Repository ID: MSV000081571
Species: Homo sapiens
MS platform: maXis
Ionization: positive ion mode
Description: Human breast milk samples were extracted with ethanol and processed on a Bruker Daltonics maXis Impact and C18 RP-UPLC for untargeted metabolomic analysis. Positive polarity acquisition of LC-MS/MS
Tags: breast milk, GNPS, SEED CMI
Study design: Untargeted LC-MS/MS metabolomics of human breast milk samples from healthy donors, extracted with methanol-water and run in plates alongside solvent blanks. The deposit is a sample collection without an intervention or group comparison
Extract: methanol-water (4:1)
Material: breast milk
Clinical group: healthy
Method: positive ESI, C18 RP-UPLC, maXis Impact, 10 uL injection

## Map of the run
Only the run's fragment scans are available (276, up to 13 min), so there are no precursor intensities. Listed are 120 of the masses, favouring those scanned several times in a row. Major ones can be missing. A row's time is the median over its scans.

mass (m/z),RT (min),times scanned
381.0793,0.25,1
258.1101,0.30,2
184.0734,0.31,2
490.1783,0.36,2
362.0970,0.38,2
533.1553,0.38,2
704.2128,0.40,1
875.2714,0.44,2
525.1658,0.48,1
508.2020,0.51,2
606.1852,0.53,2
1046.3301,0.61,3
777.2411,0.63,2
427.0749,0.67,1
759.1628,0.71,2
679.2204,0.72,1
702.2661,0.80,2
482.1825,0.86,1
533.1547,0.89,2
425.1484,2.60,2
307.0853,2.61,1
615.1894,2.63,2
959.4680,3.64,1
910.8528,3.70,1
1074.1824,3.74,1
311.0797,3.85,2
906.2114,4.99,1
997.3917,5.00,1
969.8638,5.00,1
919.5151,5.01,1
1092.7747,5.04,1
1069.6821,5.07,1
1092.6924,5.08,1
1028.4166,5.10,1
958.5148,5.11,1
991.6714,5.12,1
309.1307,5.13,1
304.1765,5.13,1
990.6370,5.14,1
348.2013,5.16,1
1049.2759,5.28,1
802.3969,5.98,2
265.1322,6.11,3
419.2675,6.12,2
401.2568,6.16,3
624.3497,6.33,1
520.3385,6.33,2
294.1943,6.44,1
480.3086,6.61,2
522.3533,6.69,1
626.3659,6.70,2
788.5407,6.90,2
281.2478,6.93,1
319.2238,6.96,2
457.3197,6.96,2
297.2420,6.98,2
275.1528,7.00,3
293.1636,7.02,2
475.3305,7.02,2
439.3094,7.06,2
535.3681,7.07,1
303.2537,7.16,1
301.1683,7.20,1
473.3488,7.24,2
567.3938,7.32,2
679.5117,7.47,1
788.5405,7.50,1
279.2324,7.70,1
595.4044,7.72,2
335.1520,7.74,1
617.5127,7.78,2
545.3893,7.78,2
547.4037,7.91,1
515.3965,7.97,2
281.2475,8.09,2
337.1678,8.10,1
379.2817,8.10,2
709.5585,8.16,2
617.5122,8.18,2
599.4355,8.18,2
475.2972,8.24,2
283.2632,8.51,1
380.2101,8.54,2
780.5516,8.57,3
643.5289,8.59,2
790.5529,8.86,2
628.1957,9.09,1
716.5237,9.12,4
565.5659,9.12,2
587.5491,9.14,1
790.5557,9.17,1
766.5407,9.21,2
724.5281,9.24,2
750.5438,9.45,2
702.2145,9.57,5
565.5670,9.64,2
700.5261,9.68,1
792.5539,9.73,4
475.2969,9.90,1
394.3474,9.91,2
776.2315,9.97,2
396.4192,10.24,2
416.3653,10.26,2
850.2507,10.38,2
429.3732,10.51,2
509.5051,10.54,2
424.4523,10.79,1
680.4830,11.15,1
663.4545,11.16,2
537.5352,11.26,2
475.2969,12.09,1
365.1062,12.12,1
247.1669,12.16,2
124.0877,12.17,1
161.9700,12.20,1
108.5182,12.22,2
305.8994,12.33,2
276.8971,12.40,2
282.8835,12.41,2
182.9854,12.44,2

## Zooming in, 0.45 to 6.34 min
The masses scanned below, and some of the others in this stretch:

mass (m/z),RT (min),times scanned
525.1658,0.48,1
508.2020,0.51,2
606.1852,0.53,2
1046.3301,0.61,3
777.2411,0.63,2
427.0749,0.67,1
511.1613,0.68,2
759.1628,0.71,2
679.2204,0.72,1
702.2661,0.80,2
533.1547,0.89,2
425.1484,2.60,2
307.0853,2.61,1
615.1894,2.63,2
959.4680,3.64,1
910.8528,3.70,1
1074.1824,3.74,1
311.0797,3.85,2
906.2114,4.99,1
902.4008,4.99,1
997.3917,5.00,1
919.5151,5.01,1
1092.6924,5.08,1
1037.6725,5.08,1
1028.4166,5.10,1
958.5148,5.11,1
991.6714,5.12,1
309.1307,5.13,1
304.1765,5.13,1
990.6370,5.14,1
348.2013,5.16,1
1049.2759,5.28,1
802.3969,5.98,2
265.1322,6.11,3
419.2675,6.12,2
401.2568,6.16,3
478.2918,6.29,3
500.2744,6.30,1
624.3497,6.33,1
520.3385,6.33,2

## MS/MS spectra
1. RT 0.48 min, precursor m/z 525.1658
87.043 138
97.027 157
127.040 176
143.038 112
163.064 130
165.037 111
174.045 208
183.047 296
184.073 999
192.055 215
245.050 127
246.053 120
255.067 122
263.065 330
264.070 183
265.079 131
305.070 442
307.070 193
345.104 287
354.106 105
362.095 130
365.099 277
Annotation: Losses from the precursor: C6H12O6 to 345.104. No confident formula. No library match.

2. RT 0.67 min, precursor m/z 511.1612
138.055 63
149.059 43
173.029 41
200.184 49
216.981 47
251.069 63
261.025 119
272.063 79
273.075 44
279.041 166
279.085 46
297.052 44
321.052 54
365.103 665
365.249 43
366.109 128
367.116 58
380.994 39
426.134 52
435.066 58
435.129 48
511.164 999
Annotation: Ion formula C18H32NaO15+; adduct and structure open. This scan alone may not settle the call.

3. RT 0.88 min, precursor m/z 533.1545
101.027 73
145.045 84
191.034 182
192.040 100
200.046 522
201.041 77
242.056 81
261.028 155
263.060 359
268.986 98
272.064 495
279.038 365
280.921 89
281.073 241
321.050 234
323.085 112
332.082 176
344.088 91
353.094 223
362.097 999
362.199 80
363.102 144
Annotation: No confident formula. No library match.

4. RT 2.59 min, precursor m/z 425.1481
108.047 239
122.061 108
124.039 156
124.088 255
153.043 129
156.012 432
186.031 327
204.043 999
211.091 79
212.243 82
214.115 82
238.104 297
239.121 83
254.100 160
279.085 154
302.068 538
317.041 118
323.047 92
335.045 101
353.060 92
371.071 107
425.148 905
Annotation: Tentative composition C18H25N4O6S+. Estimated probability 0.72.
Fragment ions: 425.148 = precursor | 335.045 = C15H13NO6S+• | 279.085 = C12H13N3O5+• | 254.100 = C16H16NS+ (loss of C2H9N3O6) | 239.121 = C12H19N2OS+ (loss of C6H6N2O5) | 238.104 = C7H16N3O6+ (loss of C11H9NS) | 211.091 = C10H15N2OS+ | 156.012 = C6H6NO2S+ | 124.039 = C6H6NO2+ | 108.047 = C3H10NOS+
Possible structures for C18H24N4O6S [M+H]+ (probability): Cc1cc(C)nc(NS(=O)(=O)c2ccc(NC3OC(C)C(O)C(O)C3O)cc2)n1 (in silico): 15% | other: 85%

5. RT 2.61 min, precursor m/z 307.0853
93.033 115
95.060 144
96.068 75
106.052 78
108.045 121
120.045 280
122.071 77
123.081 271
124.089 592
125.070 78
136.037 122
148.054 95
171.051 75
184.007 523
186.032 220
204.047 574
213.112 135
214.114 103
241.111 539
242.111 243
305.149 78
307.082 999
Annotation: Low-mass fragments fit 123.081 C8H11O+, 108.045 C6H6NO+, 95.060 C5H7N2+. No confident formula. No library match.

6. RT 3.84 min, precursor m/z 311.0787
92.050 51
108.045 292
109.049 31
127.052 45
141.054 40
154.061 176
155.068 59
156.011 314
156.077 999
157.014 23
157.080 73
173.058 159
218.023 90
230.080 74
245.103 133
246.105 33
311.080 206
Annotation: Likely Sulfadimethoxine, COc1cc(NS(=O)(=O)c2ccc(N)cc2)nc(OC)n1 (C12H14N4O4S, [M+H]+). Estimated probability 0.79. Class: Benzene and substituted derivatives.
Fragment ions: 311.080 = precursor | 245.103 = C12H13N4O2+ (loss of H2O2S) | 218.023 = C6H8N3O4S+ (loss of C6H7N) | 173.058 = C9H7N3O+• | 156.077 = C6H10N3O2+ (loss of C6H5NO2S) | 156.011 = C6H6NO2S+ (loss of C6H9N3O2) | 154.061 = C6H8N3O2+ (loss of C6H7NO2S) | 92.050 = C6H6N+
Possible structures for C12H14N4O4S [M+H]+ (probability): Sulfadimethoxine, COc1cc(NS(=O)(=O)c2ccc(N)cc2)nc(OC)n1: 79% | sulphamoprine, COc1cc(OC)nc(NS(=O)(=O)c2ccc(N)cc2)n1: 9% | Sulfadoxine, COc1ncnc(NS(=O)(=O)c2ccc(N)cc2)c1OC: 5% | other: 7%

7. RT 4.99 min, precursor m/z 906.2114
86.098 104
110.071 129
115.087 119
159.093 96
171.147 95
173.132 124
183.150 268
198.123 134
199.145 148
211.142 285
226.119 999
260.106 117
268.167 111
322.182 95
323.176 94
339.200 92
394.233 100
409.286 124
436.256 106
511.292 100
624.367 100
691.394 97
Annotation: Low-mass fragments fit 173.132 C13H17+, 115.087 C5H11N2O+. No confident formula. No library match.

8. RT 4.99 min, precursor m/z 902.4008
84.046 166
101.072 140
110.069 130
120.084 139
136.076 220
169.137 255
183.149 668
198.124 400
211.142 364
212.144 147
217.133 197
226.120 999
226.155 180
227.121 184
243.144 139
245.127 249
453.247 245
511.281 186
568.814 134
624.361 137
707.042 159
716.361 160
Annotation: Low-mass fragments fit 136.076 C8H10NO+, 101.072 C4H9N2O+. No confident formula. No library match.

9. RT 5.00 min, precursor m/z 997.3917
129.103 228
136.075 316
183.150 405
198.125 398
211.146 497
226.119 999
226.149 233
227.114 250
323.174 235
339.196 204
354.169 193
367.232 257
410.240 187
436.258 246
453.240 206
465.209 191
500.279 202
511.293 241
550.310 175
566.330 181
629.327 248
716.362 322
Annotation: No confident formula. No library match.

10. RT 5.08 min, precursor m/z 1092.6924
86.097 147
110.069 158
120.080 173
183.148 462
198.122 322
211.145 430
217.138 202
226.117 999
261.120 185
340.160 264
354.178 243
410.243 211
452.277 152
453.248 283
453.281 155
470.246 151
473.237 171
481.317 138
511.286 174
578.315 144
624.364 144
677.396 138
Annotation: Low-mass fragments fit 120.080 C8H10N+. No confident formula. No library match.

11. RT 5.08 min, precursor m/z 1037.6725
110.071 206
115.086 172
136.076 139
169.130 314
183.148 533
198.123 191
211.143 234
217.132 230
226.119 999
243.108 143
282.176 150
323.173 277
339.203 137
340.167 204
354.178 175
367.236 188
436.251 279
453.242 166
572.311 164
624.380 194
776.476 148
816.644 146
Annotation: Low-mass fragments fit 136.076 C8H10NO+, 110.071 C5H8N3+. No confident formula. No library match.

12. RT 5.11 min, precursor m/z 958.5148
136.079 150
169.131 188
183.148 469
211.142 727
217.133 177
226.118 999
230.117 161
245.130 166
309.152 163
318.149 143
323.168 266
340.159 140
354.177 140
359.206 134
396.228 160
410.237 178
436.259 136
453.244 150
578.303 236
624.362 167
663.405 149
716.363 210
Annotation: No confident formula. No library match.

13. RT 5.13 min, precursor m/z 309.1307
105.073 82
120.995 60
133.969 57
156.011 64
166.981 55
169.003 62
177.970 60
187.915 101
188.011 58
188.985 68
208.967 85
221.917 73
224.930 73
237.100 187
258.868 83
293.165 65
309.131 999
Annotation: Tentative composition C14H22NaO6+. Another ion of the same compound would help confirm this.

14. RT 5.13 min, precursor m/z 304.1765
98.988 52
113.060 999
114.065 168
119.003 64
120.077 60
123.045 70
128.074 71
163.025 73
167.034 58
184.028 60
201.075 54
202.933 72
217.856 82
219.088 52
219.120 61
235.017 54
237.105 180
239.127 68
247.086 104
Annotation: Tentative composition C14H26NO6+. This scan alone may not settle the call. Estimated probability 0.84.
Fragment ions: 239.127 = C13H19O4+ | 201.075 = C9H13O5+ (loss of C5H13NO) | 167.034 = C8H7O4+ | 113.060 = C6H9O2+ (loss of C8H17NO4)
Possible structures for C14H22O6 [M+NH4]+ (probability): C=C(C)C(=O)OCCOCCOCCOC(=O)C(=C)C: 29% | other: 71%

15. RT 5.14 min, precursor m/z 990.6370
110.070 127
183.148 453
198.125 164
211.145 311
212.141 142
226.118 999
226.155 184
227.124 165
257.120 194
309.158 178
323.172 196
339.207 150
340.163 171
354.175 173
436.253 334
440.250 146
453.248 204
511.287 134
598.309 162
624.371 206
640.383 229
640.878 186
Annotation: No confident formula. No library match.

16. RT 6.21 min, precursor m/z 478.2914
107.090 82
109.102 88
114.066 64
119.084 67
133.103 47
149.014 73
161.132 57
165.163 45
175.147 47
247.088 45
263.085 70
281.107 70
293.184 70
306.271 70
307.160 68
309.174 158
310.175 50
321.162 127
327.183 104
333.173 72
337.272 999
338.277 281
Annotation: lysophosphatidylethanolamine; LPE 18:2; C23H44NO7P; [M+H]+. The chain is known only by its carbons and double bonds.
Fragment ions: 161.132 = C12H17+

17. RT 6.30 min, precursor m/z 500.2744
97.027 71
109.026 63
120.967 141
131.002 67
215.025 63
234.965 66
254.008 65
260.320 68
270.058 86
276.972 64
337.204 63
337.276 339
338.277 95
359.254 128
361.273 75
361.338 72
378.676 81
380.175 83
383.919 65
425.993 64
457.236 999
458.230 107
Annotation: Appears at about the same time as scan 16, and together they fit one molecule, C23H44NO7P, as [M+H]+ there and [M+Na]+ here. That would make the ion C23H44NNaO7P+.

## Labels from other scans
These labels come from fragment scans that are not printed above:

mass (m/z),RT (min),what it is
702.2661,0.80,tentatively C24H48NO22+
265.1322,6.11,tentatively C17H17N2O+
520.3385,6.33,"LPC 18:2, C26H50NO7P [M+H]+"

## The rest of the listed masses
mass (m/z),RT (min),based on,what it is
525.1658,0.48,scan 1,no label
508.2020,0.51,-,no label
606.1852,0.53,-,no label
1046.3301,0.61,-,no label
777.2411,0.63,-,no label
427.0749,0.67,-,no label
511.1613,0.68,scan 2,probably C18H32NaO15+
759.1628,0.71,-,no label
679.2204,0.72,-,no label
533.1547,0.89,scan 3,no label
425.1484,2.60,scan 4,tentatively C18H25N4O6S+
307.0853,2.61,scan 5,no label
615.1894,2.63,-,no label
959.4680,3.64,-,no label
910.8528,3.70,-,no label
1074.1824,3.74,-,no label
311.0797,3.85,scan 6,"likely Sulfadimethoxine, C12H14N4O4S [M+H]+, often an added standard"
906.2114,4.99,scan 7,no label
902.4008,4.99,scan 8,no label
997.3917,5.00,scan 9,no label
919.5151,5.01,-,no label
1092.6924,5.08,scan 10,no label
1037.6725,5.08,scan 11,no label
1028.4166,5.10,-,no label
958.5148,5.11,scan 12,no label
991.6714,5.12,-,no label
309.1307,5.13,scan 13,tentatively C14H22NaO6+
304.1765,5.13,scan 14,tentatively C14H26NO6+
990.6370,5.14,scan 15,no label
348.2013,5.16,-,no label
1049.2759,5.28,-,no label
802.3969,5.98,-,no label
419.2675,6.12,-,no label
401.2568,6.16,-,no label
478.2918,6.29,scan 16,"LPE 18:2, C23H44NO7P [M+H]+"
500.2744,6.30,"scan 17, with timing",probably [M+Na]+ of the molecule that gives 478.2918 (LPE 18:2)
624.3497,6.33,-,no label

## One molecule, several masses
- At 6.29 min, 2 masses probably come from one molecule, LPE 18:2 (C23H44NO7P): 478.2918 [M+H]+ and 500.2744 [M+Na]+.